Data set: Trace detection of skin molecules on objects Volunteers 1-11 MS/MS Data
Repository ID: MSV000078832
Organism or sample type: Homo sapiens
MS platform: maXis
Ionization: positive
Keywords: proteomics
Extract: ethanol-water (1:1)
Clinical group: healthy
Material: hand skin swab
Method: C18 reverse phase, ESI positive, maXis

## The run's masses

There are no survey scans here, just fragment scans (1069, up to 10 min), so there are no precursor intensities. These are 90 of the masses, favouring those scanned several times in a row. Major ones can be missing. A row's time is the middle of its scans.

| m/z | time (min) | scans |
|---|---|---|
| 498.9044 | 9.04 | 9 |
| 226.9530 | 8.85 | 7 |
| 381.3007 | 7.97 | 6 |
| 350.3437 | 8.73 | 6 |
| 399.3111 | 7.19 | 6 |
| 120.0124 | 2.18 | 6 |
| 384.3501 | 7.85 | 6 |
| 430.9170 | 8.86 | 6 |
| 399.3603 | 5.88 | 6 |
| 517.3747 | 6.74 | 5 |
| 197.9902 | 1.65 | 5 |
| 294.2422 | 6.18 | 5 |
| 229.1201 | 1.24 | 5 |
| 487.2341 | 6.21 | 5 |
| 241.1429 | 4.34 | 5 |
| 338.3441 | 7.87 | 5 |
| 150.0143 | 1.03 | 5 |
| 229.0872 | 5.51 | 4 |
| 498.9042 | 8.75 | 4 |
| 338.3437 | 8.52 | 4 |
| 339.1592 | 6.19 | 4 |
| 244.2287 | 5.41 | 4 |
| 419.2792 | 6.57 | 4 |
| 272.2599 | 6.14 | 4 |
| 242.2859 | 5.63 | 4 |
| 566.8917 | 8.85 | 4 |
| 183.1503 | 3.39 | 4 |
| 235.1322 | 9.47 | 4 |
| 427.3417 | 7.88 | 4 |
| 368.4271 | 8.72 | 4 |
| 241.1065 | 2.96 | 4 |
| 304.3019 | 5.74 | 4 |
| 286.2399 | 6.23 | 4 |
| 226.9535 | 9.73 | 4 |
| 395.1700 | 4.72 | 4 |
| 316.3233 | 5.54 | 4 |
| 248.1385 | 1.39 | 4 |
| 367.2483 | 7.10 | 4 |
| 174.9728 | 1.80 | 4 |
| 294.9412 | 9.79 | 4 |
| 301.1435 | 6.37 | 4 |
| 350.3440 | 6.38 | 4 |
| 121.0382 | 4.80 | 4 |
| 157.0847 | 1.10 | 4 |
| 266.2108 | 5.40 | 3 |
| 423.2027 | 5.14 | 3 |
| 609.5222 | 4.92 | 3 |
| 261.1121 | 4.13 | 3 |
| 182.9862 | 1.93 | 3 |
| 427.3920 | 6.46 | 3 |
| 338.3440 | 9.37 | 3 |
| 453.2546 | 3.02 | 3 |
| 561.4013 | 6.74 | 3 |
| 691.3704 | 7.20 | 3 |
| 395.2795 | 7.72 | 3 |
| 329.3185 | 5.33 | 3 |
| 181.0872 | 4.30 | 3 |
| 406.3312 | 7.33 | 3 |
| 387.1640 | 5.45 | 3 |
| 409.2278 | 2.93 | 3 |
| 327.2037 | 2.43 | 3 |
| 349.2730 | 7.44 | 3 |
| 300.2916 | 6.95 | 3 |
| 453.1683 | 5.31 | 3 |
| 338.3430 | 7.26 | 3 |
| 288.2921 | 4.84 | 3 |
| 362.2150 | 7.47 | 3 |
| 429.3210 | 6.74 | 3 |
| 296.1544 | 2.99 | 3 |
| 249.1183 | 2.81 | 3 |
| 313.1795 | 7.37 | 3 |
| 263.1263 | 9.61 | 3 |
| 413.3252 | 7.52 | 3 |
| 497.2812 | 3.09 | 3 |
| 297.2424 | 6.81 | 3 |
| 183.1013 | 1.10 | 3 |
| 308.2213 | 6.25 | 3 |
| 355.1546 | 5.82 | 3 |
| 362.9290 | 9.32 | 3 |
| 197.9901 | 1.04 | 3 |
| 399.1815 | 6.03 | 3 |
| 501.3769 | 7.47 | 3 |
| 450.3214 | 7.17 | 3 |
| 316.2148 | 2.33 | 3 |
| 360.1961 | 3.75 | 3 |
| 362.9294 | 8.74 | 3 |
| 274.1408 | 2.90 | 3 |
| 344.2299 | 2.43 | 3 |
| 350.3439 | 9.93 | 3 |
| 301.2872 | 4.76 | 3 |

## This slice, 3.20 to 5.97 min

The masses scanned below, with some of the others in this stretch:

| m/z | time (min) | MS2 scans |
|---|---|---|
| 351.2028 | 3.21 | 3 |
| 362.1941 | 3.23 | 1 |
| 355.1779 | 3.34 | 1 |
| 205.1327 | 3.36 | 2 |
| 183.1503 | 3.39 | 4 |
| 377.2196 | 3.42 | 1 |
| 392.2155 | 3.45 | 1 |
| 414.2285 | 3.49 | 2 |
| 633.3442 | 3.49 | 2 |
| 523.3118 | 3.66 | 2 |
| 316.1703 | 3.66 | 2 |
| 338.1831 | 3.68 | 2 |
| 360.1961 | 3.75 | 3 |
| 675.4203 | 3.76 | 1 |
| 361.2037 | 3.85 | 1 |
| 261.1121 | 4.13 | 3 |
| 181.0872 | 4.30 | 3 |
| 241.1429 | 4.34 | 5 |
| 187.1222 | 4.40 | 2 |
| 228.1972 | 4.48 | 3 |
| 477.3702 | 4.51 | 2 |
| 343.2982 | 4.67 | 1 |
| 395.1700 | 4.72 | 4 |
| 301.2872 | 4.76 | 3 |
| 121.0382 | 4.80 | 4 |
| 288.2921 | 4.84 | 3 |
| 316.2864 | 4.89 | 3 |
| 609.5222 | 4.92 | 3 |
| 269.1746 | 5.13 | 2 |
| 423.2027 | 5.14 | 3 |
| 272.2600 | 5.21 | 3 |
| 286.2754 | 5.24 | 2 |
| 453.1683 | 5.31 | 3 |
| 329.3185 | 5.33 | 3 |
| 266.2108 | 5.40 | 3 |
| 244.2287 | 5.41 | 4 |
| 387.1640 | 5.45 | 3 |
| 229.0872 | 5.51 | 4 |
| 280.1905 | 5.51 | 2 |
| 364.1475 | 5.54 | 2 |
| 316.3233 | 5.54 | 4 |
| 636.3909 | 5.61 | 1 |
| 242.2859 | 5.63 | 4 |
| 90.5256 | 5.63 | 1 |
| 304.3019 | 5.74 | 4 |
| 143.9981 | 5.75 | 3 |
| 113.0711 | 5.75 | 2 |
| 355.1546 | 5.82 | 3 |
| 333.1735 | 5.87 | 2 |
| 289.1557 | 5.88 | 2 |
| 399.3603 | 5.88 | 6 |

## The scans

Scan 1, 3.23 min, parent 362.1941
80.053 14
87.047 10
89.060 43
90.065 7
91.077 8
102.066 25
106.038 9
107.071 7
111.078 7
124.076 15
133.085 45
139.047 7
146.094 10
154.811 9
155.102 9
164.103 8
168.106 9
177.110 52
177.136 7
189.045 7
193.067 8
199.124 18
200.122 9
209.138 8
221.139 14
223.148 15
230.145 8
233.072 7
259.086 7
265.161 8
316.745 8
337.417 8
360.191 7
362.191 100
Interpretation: Low-mass fragments fit 124.076 C7H10NO+, 89.060 C4H9O2+. No confident formula. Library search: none.

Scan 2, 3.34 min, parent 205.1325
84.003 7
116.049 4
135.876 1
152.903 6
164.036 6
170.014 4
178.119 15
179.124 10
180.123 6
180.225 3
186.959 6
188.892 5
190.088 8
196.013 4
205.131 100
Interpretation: Ion formula probably C10H18N2NaO+. This scan alone may not settle the call.

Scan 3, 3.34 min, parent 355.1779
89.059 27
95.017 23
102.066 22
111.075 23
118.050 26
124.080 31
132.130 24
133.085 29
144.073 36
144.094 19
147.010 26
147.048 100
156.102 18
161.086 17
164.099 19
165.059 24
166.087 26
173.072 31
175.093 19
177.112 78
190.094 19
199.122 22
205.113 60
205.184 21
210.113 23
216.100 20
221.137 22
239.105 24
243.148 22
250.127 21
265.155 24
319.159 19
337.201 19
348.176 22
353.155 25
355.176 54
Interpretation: Low-mass fragments fit 156.102 C8H14NO2+, 118.050 C4H8NO3+, 89.059 C4H9O2+. No confident formula. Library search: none.

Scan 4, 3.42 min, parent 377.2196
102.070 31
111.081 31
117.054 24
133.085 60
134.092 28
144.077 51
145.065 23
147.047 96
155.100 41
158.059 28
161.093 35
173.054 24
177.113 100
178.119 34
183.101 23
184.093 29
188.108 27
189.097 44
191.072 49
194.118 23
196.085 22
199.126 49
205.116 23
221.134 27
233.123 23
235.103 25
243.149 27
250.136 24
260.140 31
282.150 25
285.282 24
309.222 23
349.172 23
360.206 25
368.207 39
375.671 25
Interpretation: Low-mass fragments fit 117.054 C5H9O3+, 111.081 C7H11O+. No confident formula. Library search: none.

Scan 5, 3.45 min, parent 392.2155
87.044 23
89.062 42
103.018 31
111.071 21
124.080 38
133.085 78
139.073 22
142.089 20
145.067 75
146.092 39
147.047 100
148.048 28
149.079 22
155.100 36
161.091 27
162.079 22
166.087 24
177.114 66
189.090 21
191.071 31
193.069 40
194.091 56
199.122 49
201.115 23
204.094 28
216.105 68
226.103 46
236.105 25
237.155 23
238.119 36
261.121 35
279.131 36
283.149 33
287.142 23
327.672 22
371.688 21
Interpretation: Low-mass fragments fit 161.091 C6H13N2O3+, 146.092 C5H12N3O2+, 87.044 C4H7O2+. No confident formula. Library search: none.

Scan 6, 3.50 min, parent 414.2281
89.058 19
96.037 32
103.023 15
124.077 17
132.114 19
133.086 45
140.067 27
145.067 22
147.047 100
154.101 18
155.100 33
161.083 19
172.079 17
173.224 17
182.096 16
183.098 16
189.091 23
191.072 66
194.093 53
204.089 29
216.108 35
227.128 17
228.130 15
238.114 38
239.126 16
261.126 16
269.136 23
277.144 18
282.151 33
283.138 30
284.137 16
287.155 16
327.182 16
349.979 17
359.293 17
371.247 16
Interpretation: Low-mass fragments fit 133.086 C6H13O3+, 132.114 C5H14N3O+, 124.077 C7H10NO+. No confident formula. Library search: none.

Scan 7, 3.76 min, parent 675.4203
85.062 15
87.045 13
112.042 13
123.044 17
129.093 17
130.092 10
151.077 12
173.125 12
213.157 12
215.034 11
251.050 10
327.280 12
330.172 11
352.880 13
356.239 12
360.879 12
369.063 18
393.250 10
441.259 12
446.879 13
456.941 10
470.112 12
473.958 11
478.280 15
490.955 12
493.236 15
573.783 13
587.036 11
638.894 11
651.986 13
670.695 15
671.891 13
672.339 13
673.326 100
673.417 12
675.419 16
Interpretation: Low-mass fragments fit 123.044 C7H7O2+, 87.045 C4H7O2+. No confident formula. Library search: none.

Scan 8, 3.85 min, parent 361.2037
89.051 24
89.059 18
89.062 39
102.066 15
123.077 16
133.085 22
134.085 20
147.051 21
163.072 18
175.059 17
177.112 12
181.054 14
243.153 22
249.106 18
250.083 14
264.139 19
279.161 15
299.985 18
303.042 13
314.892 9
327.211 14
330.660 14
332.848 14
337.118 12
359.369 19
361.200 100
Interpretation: Mass differences fit H2S to 327.211. Low-mass fragments fit 89.059 C4H9O2+. No confident formula. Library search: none.

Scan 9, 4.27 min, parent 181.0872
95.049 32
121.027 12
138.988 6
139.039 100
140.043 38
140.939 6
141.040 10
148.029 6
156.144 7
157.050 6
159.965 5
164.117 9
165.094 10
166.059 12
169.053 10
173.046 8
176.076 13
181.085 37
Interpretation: Likely formula C10H12O3 ([M+H]+, ion C10H13O3+). Confidence 0.91.
Assigned peaks:
  m/z 95.049 C6H7O+ (C4H6O2 lost)
  m/z 121.027 C7H5O2+ (C3H8O lost)
  m/z 139.039 C7H7O3+ (C3H6 lost)
  m/z 181.085 C10H13O3+ (precursor)
Candidates for C10H12O3 [M+H]+, with the chance of each:
  0.44 Propylparaben, CCCOC(=O)c1ccc(O)cc1
  0.09 Isopropylparaben, CC(C)OC(=O)c1ccc(O)cc1
  0.47 none of these

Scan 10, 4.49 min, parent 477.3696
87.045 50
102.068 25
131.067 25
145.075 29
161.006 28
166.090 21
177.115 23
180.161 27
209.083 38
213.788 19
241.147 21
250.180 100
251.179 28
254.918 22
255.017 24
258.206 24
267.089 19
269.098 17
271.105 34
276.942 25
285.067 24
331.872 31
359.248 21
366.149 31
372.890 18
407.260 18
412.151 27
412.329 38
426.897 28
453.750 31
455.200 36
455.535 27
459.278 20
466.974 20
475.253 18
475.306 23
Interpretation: Ion formula C26H50N2NaO4+; adduct and structure open. Another ion of the same compound would help confirm this. Much of the strong signal is not assigned to this ion.

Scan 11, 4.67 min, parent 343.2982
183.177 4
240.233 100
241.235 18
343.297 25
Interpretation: Ion formula C19H39N2O3+; adduct and structure open. Confidence 1.00. Class: Carboxylic acids and derivatives.
Assigned peaks:
  m/z 240.233 C15H30NO+ (C4H9NO2 lost)
  m/z 343.297 C19H39N2O3+ (precursor)

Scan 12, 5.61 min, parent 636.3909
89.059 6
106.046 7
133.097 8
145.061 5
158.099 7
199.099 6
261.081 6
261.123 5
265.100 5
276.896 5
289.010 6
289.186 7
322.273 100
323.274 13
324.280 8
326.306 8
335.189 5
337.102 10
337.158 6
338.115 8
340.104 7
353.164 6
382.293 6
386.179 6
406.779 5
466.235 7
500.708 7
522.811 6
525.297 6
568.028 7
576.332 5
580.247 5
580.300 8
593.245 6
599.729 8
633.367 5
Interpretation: Low-mass fragments fit 133.097 C5H13N2O2+, 89.059 C4H9O2+. No confident formula. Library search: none.

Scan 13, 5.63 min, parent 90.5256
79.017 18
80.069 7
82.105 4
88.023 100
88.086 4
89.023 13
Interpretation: No confident formula. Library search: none.

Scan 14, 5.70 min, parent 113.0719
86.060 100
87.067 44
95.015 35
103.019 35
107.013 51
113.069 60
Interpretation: Likely formula C5H8N2O ([M+H]+, ion C5H9N2O+). Confidence 0.92.
Assigned peaks:
  m/z 86.060 C4H8NO+ (HCN lost)

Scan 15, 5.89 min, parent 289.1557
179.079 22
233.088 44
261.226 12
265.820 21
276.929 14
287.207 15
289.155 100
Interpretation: Ion formula C12H27NaO4P+; adduct and structure open. Another ion of the same compound would help confirm this.

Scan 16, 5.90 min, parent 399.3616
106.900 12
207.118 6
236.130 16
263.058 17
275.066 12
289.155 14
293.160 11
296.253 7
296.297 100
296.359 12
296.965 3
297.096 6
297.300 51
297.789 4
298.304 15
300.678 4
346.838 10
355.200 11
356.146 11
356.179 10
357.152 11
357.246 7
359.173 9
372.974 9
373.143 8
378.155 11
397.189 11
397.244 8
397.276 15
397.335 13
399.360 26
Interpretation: Likely formula C23H46N2O3 ([M+H]+, ion C23H47N2O3+). Much of the strong signal is not assigned to this ion.

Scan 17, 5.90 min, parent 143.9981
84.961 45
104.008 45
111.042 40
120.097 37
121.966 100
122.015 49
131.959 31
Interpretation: Likely inorganic or metal-containing ion. Confidence 0.80.

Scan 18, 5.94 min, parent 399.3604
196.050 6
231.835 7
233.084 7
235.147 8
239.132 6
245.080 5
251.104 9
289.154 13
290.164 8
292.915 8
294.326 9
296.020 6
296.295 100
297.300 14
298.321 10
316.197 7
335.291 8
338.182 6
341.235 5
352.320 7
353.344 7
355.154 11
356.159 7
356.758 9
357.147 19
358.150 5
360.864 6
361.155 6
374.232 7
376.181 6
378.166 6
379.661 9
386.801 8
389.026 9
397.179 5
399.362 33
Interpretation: Likely formula C23H46N2O3 ([M+H]+, ion C23H47N2O3+). Confidence 0.89. Class: Carboxylic acids and derivatives.
Assigned peaks:
  m/z 296.295 C19H38NO+ (C4H9NO2 lost)
  m/z 352.320 C22H42NO2+ (CH5NO lost)
  m/z 399.362 C23H47N2O3+ (precursor)
Candidates for C23H46N2O3 [M+H]+, with the chance of each:
  0.50 pendecamaine, CCCCCCCCCCCCCCCC(=O)NCCC[N+](C)(C)CC(=O)[O-]
  0.50 none of these

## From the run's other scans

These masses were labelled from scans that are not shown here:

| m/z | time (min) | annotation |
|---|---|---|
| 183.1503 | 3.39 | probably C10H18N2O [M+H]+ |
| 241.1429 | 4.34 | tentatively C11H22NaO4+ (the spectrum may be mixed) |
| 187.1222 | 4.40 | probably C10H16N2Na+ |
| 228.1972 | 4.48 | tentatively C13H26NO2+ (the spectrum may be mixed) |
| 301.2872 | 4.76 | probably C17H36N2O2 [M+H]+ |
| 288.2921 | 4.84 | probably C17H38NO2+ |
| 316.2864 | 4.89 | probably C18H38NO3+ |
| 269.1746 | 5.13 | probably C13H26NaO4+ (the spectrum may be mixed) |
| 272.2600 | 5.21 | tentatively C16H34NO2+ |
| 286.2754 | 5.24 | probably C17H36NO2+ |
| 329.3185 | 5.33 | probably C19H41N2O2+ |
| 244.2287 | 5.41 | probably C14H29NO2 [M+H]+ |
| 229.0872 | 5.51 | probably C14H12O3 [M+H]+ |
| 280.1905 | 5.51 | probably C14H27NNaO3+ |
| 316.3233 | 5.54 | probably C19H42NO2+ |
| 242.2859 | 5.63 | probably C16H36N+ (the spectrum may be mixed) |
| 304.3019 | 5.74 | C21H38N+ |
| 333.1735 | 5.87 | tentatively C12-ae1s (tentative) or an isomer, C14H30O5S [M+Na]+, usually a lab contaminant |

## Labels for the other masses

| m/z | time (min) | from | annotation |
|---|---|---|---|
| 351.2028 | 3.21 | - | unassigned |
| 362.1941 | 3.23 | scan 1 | unassigned |
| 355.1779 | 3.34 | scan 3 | unassigned |
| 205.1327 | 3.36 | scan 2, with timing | probably [M+Na]+ of the molecule that gives 183.1503 (C10H18N2O) |
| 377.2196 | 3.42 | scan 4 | unassigned |
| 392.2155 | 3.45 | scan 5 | unassigned |
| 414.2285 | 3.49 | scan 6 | unassigned |
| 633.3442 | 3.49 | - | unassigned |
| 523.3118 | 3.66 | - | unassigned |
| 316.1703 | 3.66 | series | likely a PEG-type polymer or detergent, one of a series with steps of C2H4O |
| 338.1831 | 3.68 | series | likely a PEG-type polymer or detergent, one of a series with steps of C2H4O |
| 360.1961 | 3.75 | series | likely a PEG-type polymer or detergent, one of a series with steps of C2H4O |
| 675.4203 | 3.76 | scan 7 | unassigned |
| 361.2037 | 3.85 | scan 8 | unassigned |
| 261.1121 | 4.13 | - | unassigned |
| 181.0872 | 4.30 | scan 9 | probably C10H12O3 [M+H]+ |
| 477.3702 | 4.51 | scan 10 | probably C26H50N2NaO4+ (the spectrum may be mixed) |
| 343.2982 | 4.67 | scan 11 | C19H39N2O3+ |
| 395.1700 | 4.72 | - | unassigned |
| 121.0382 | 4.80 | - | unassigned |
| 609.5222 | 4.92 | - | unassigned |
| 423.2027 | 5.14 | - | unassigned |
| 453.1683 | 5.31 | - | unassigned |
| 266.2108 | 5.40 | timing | probably [M+Na]+ of the molecule that gives 244.2287 (C14H29NO2) |
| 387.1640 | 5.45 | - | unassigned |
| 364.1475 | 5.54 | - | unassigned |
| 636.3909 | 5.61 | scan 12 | unassigned |
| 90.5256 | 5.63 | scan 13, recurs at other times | unassigned (perhaps background, or a peak's tail) |
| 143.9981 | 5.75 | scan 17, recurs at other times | probably an inorganic or metal-containing ion (perhaps background, or a peak's tail) |
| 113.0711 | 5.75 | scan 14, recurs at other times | probably C5H8N2O [M+H]+ (perhaps background, or a peak's tail) |
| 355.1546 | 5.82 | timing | probably [M+2Na-H]+ of the molecule that gives 333.1735 (tentatively C12-ae1s (tentative) or an isomer), usually a lab contaminant |
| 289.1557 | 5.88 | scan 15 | probably C12H27NaO4P+ |
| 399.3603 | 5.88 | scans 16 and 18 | probably C23H46N2O3 [M+H]+ (the spectrum may be mixed) |

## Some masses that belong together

- At 3.39 min, 2 masses probably come from one molecule, C10H18N2O: 183.1503 [M+H]+ and 205.1327 [M+Na]+.
- At 5.41 min, 2 masses probably come from one molecule, C14H29NO2: 244.2287 [M+H]+ and 266.2108 [M+Na]+.
- At 5.87 min, 2 masses probably come from one molecule, tentatively C12-ae1s (tentative) or an isomer (C14H30O5S), usually a lab contaminant: 333.1735 [M+Na]+ and 355.1546 [M+2Na-H]+.